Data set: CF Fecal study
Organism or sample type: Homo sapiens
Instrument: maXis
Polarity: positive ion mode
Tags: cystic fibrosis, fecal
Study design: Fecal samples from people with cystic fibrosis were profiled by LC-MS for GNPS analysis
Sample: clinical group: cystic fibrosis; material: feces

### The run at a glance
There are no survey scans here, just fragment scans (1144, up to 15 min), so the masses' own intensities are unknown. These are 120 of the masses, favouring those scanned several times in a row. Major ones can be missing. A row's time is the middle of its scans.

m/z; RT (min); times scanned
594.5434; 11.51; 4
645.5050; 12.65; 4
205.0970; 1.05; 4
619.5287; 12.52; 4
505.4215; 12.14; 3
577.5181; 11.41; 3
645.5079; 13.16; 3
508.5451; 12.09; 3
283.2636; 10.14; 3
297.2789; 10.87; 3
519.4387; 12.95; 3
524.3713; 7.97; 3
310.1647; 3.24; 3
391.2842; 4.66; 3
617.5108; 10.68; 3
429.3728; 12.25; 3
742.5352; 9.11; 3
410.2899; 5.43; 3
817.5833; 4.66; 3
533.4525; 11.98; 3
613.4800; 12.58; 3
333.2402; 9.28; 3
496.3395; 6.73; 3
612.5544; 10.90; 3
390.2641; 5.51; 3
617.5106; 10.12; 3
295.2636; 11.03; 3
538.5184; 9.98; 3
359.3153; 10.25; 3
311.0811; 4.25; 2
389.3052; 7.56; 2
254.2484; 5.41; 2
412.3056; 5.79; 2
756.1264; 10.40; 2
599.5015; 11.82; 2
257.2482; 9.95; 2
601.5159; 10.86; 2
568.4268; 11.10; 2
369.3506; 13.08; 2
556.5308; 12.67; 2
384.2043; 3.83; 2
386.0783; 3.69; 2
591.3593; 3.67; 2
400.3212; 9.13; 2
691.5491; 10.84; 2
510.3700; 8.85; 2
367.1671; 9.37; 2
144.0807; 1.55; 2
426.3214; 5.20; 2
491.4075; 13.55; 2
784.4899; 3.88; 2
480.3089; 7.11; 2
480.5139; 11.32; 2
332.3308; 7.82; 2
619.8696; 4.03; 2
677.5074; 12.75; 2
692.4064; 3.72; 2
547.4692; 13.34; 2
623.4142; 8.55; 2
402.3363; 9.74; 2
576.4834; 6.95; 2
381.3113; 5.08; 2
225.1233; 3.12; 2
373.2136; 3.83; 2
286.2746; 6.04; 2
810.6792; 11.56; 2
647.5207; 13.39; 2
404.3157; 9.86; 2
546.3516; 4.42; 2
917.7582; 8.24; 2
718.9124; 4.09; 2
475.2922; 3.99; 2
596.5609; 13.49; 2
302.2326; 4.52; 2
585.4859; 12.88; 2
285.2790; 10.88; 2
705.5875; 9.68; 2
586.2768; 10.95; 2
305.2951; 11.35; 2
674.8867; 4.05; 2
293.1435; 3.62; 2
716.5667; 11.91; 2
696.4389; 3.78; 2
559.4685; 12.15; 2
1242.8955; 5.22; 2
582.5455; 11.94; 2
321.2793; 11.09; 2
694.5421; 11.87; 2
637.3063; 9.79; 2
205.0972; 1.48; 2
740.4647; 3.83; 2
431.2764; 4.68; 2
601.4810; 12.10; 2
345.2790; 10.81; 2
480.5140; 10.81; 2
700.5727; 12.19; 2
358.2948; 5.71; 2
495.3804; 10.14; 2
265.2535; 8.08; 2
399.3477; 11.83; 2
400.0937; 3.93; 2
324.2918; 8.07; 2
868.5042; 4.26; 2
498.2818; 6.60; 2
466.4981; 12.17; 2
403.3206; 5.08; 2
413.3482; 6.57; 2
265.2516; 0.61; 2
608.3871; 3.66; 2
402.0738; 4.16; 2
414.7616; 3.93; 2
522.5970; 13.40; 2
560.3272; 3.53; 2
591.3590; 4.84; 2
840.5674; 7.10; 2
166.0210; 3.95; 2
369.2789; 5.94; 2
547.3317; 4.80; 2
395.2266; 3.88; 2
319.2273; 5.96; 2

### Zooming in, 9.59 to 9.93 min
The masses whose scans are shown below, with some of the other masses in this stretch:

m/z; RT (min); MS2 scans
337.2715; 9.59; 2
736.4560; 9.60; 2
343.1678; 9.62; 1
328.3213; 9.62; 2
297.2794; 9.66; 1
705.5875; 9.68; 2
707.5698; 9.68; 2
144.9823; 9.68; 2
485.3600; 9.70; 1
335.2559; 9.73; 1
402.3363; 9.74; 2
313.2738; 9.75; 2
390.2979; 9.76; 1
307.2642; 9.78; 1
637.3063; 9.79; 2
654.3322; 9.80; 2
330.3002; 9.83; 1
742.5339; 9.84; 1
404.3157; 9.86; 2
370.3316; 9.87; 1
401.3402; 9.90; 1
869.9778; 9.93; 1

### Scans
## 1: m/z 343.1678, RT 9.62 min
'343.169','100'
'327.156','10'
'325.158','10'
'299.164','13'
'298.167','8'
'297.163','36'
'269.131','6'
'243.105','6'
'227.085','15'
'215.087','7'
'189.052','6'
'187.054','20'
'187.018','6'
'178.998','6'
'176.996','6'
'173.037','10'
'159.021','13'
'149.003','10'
Precursor loses H2O to 325.158, CH2O2 to 297.163. No confident formula. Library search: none.

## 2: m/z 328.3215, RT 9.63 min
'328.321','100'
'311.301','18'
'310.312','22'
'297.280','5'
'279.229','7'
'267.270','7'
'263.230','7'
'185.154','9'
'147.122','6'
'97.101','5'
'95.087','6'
Likely NAE 18:0, CCCCCCCCCCCCCCCCCC(=O)NCCO or a close isomer (C20H41NO2, [M+H]+). Confidence 0.71.
Ranked candidates for C20H41NO2 [M+H]+:
- NAE 18:0, CCCCCCCCCCCCCCCCCC(=O)NCCO: 0.48
- none of these: 0.52
Peaks:
- m/z 97.101 C7H13+
- m/z 185.154 C11H21O2+
- m/z 267.270 C18H35O+ (C2H7NO lost)
- m/z 297.280 C19H37O2+ (CH5N lost)
- m/z 310.312 C20H40NO+ (H2O lost)
- m/z 328.321 C20H42NO2+ precursor

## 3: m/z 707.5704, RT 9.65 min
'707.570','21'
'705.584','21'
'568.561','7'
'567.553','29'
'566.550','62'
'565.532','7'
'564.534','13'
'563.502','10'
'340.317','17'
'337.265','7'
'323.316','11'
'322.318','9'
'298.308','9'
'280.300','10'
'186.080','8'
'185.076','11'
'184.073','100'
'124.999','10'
Tentative composition C38H80N2O7P+. Confidence 0.60.
Peaks:
- m/z 184.073 C5H15NO4P+
- m/z 280.300 C19H38N+
- m/z 298.308 C19H40NO+
- m/z 564.534 C36H70NO3+
- m/z 565.532 C35H69N2O3+
- m/z 566.550 C36H72NO3+
- m/z 707.570 C38H80N2O7P+ precursor

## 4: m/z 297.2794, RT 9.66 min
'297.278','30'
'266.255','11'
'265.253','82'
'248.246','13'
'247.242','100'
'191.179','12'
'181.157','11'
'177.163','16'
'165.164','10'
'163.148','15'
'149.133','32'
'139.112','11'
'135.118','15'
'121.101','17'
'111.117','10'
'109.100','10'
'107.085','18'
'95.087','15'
Likely formula C19H36O2 ([M+H]+, ion C19H37O2+). Confidence 0.96.
Peaks:
- m/z 107.085 C8H11+
- m/z 109.100 C8H13+
- m/z 111.117 C8H15+
- m/z 121.101 C9H13+
- m/z 135.118 C10H15+
- m/z 139.112 C9H15O+
- m/z 149.133 C11H17+
- m/z 163.148 C12H19+
- m/z 165.164 C12H21+
- m/z 247.242 C18H31+
- m/z 265.253 C18H33O+ (CH4O lost)
- m/z 297.278 C19H37O2+ precursor

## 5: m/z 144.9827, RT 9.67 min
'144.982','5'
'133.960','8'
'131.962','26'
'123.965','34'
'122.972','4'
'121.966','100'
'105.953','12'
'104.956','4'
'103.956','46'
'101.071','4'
Likely inorganic or metal-containing ion. Confidence 0.80.

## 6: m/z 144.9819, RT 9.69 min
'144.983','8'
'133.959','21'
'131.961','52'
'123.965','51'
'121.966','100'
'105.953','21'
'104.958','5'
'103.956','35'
Likely inorganic or metal-containing ion. Confidence 0.80.

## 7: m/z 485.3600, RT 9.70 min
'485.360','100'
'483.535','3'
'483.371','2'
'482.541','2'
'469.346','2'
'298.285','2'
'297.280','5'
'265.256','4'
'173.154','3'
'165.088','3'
Likely formula C29H50O4 ([M+Na]+, ion C29H50NaO4+). This ion alone may not settle the call. Confidence 0.89.
Peaks:
- m/z 165.088 C8H14NaO2+
- m/z 173.154 C10H21O2+
- m/z 297.280 C19H37O2+
- m/z 485.360 C29H50NaO4+ precursor

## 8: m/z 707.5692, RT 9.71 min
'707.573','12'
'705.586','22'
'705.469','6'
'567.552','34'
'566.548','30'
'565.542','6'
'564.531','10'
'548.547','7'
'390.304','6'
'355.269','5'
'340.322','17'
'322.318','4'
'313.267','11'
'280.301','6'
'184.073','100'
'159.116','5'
Tentative composition C38H80N2O7P+. Confidence 0.60.
Peaks:
- m/z 159.116 C12H15+
- m/z 184.073 C5H15NO4P+
- m/z 280.301 C19H38N+
- m/z 340.322 C21H42NO2+
- m/z 355.269 C16H40N2O4P+
- m/z 564.531 C36H70NO3+
- m/z 566.548 C36H72NO3+
- m/z 707.573 C38H80N2O7P+ precursor

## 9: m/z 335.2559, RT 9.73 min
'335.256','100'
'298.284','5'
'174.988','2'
Composition C19H36NaO3+; not identified further. This ion alone may not settle the call.

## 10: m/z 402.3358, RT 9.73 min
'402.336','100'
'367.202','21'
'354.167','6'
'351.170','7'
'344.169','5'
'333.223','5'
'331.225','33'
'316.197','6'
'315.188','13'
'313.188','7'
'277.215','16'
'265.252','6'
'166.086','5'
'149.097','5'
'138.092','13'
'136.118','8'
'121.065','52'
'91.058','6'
A weak lead: FA 18:1 amide of tyramine, C26H43NO2, [M+H]+.

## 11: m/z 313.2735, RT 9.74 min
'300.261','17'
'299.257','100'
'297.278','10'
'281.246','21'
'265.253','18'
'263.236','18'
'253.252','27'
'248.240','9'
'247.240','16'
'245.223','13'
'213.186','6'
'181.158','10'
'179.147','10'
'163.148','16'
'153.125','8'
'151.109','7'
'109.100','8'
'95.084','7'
Likely formula C19H36O3 ([M+H]+, ion C19H37O3+). Confidence 0.88. Class: Fatty Acyls.
Ranked candidates for C19H36O3 [M+H]+:
- Methyl 10-oxooctadecanoate, CCCCCCCCC(=O)CCCCCCCCC(=O)OC: 0.44
- none of these: 0.56
Peaks:
- m/z 109.100 C8H13+
- m/z 163.148 C12H19+
- m/z 181.158 C12H21O+
- m/z 213.186 C13H25O2+
- m/z 253.252 C17H33O+ (C2H4O2 lost)
- m/z 263.236 C18H31O+
- m/z 265.253 C18H33O+ (CH4O2 lost)
- m/z 281.246 C18H33O2+ (CH4O lost)
- m/z 299.257 C18H35O3+ (CH2 lost)

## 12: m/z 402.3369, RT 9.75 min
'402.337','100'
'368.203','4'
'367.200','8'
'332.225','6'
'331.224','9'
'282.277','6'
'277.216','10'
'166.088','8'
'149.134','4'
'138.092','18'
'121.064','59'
Likely formula C26H43NO2 ([M+H]+, ion C26H44NO2+). Confidence 0.88.
Peaks:
- m/z 121.064 C8H9O+
- m/z 138.092 C8H12NO+
- m/z 277.216 C18H29O2+
- m/z 402.337 C26H44NO2+ precursor

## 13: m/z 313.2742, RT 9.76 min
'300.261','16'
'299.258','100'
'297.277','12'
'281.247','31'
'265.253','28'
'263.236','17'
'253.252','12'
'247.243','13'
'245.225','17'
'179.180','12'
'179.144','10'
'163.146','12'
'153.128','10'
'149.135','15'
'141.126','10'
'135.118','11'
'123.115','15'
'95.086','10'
Likely formula C19H36O3 ([M+H]+, ion C19H37O3+). Confidence 0.89. Class: Fatty Acyls.
Ranked candidates for C19H36O3 [M+H]+:
- Methyl 10-oxooctadecanoate, CCCCCCCCC(=O)CCCCCCCCC(=O)OC: 0.44
- none of these: 0.56
Peaks:
- m/z 95.086 C7H11+
- m/z 141.126 C9H17O+
- m/z 153.128 C10H17O+
- m/z 179.180 C13H23+
- m/z 245.225 C18H29+
- m/z 247.243 C18H31+
- m/z 253.252 C17H33O+ (C2H4O2 lost)
- m/z 263.236 C18H31O+
- m/z 265.253 C18H33O+ (CH4O2 lost)
- m/z 281.247 C18H33O2+ (CH4O lost)
- m/z 299.258 C18H35O3+ (CH2 lost)

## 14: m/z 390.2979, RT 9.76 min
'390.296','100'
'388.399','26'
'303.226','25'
Composition C22H41NNaO3+; not identified further. This ion alone may not settle the call.

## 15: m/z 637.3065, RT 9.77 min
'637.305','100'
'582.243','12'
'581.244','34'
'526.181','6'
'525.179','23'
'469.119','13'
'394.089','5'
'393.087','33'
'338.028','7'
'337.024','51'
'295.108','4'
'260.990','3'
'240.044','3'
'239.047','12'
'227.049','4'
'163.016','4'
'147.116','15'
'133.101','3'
Tentative composition C33H51O8P2+. Confidence 0.58.
Ranked candidates for C33H50O8P2 [M+H]+:
- CC(C)(C)c1ccc(OP2(=O)OCC3(CO2)COP(=O)(Oc2ccc(C(C)(C)C)cc2C(C)(C)C)OC3)c(C(C)(C)C)c1: 0.47
- none of these: 0.53
Peaks:
- m/z 133.101 C10H13+
- m/z 147.116 C11H15+
- m/z 163.016 C5H8O4P+
- m/z 393.087 C15H23O8P2+
- m/z 469.119 C21H27O8P2+
- m/z 525.179 C25H35O8P2+
- m/z 581.244 C29H43O8P2+ (C4H8 lost)
- m/z 637.305 C33H51O8P2+ precursor

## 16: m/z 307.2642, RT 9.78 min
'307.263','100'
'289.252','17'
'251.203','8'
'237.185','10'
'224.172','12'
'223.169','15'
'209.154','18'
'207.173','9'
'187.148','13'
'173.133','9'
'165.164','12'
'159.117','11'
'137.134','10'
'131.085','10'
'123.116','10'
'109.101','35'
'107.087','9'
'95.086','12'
Likely the lipid FA 20:3 (C20H34O2, [M+H]+). Confidence 0.78.
Peaks:
- m/z 95.086 C7H11+
- m/z 109.101 C8H13+
- m/z 123.116 C9H15+
- m/z 131.085 C10H11+
- m/z 159.117 C12H15+
- m/z 165.164 C12H21+
- m/z 207.173 C14H23O+
- m/z 209.154 C13H21O2+ (C7H14 lost)
- m/z 223.169 C14H23O2+ (C6H12 lost)
- m/z 237.185 C15H25O2+ (C5H10 lost)
- m/z 289.252 C20H33O+ (H2O lost)
- m/z 307.263 C20H35O2+ precursor

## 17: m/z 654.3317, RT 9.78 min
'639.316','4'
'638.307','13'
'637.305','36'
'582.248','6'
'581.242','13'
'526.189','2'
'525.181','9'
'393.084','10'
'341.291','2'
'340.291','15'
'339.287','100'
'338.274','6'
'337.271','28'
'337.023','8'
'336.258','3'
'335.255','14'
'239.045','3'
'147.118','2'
Tentative composition C33H54NO8P2+. Confidence 0.66.
Ranked candidates for C33H50O8P2 [M+NH4]+:
- CC(C)(C)c1ccc(OP2(=O)OCC3(CO2)COP(=O)(Oc2ccc(C(C)(C)C)cc2C(C)(C)C)OC3)c(C(C)(C)C)c1: 0.27
- CC(C)(C)c1cccc(C(C)(C)C)c1OP1(=O)OCC2(CO1)COP(=O)(Oc1c(C(C)(C)C)cccc1C(C)(C)C)OC2 (in silico): 0.03
- none of these: 0.70
Peaks:
- m/z 337.023 C11H15O8P2+
- m/z 337.271 C21H37O3+
- m/z 339.287 C21H39O3+
- m/z 393.084 C15H23O8P2+
- m/z 525.181 C25H35O8P2+
- m/z 581.242 C29H43O8P2+ (C4H11N lost)
- m/z 637.305 C33H51O8P2+ (NH3 lost)

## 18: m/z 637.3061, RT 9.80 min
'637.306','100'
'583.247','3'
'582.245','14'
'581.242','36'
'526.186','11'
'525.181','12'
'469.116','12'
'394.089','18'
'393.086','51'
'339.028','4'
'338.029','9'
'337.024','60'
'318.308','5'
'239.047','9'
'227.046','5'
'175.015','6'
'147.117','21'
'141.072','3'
Tentative composition C33H51O8P2+. Confidence 0.58.
Peaks:
- m/z 147.117 C11H15+
- m/z 175.015 C6H8O4P+
- m/z 227.046 C10H12O4P+
- m/z 393.086 C15H23O8P2+
- m/z 469.116 C21H27O8P2+
- m/z 525.181 C25H35O8P2+
- m/z 526.186 C25H36O8P2+•
- m/z 581.242 C29H43O8P2+ (C4H8 lost)
- m/z 637.306 C33H51O8P2+ precursor

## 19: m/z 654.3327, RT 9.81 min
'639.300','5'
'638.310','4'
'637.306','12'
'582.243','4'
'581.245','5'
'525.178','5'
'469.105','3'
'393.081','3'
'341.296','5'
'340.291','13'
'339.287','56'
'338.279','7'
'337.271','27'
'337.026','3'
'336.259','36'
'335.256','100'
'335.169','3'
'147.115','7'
Tentative composition C33H54NO8P2+. This spectrum alone may not be enough to confirm it. Confidence 0.57.
Peaks:
- m/z 335.256 C21H35O3+
- m/z 337.271 C21H37O3+
- m/z 339.287 C21H39O3+
- m/z 525.178 C25H35O8P2+
- m/z 581.245 C29H43O8P2+ (C4H11N lost)
- m/z 637.306 C33H51O8P2+ (NH3 lost)

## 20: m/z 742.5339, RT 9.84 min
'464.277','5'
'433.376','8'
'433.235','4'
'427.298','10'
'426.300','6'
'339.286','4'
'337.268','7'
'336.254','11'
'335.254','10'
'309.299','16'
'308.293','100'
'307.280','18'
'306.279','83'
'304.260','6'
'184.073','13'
Tentative composition C41H77NO8P+. Confidence 0.68.
Peaks:
- m/z 184.073 C5H15NO4P+
- m/z 306.279 C20H36NO+
- m/z 308.293 C20H38NO+
- m/z 336.254 C20H34NO3+
- m/z 426.300 C20H45NO6P+
- m/z 427.298 C24H44O4P+
- m/z 464.277 C22H43NO7P+

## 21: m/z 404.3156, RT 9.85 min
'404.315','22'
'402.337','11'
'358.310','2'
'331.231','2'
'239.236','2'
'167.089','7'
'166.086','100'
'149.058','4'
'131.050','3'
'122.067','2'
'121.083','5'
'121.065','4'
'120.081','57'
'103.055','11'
Likely Phe-C16:0, CCCCCCCCCCCCCCCC(=O)NC(Cc1ccccc1)C(=O)O or a close isomer (C25H41NO3, [M+H]+). Confidence 0.88. Class: Carboxylic acids and derivatives.
Peaks:
- m/z 103.055 C8H7+
- m/z 120.081 C8H10N+
- m/z 121.065 C8H9O+
- m/z 166.086 C9H12NO2+
- m/z 404.315 C25H42NO3+ precursor

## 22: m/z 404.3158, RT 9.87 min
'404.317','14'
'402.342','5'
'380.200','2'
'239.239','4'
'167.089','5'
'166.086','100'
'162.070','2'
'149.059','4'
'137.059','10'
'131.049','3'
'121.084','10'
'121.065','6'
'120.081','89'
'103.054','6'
Likely Phe-C16:0, CCCCCCCCCCCCCCCC(=O)NC(Cc1ccccc1)C(=O)O or a close isomer (C25H41NO3, [M+H]+). Confidence 0.88.
Peaks:
- m/z 103.054 C8H7+
- m/z 120.081 C8H10N+
- m/z 121.065 C8H9O+
- m/z 137.059 C8H9O2+
- m/z 166.086 C9H12NO2+
- m/z 404.317 C25H42NO3+ precursor

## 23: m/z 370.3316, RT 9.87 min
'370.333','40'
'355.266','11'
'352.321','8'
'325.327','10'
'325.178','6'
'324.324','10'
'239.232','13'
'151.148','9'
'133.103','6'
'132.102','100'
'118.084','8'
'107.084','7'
Composition C22H44NO3+; not identified further. A better scan would help confirm this. Confidence 0.93.
Peaks:
- m/z 132.102 C6H14NO2+
- m/z 151.148 C11H19+
- m/z 324.324 C21H42NO+ (CH2O2 lost)
- m/z 352.321 C22H42NO2+ (H2O lost)
- m/z 370.333 C22H44NO3+ precursor

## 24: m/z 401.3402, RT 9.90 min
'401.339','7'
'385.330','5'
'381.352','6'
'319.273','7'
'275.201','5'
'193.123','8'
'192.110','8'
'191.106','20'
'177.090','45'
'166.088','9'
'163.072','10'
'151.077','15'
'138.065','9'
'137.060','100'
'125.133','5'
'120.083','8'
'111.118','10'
Likely formula C27H44O2 ([M+H]+, ion C27H45O2+). A better scan would help confirm this. Confidence 0.77.
Peaks:
- m/z 125.133 C9H17+
- m/z 137.060 C8H9O2+
- m/z 177.090 C11H13O2+
- m/z 191.106 C12H15O2+
- m/z 193.123 C12H17O2+
- m/z 275.201 C18H27O2+
- m/z 401.339 C27H45O2+ precursor

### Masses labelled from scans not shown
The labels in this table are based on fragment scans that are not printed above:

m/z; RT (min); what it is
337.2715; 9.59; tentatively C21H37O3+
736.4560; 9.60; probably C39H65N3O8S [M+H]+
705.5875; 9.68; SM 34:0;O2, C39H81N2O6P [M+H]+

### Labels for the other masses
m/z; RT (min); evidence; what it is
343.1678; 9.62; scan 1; unknown
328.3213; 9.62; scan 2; likely NAE 18:0 or an isomer, C20H41NO2 [M+H]+
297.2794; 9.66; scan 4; probably C19H36O2 [M+H]+
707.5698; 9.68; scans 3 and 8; tentatively C38H80N2O7P+
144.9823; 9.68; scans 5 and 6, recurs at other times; probably an inorganic or metal-containing ion (perhaps background, or a peak's tail)
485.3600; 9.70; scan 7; probably C29H50O4 [M+Na]+
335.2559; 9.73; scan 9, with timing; probably [M+Na]+ of the molecule that gives 313.2738 (C19H36O3)
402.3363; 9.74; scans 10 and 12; tentatively FA 18:1 amide of tyramine, C26H43NO2 [M+H]+
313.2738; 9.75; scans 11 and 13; probably C19H36O3 [M+H]+
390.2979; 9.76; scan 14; probably C22H41NNaO3+
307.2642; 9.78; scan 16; likely FA 20:3, C20H34O2 [M+H]+
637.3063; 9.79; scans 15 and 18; tentatively C33H51O8P2+
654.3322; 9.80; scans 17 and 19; tentatively C33H54NO8P2+
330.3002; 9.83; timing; probably [M+NH4]+ of the molecule that gives 313.2738 (C19H36O3)
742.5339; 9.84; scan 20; tentatively C41H77NO8P+
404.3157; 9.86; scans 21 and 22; likely Phe-C16:0 or an isomer, C25H41NO3 [M+H]+
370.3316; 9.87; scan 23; probably C22H44NO3+
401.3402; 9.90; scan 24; probably C27H44O2 [M+H]+
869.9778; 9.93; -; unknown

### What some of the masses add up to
- At 9.75 min, 3 masses probably come from one molecule, C19H36O3: 313.2738 [M+H]+, 335.2559 [M+Na]+ and 330.3002 [M+NH4]+.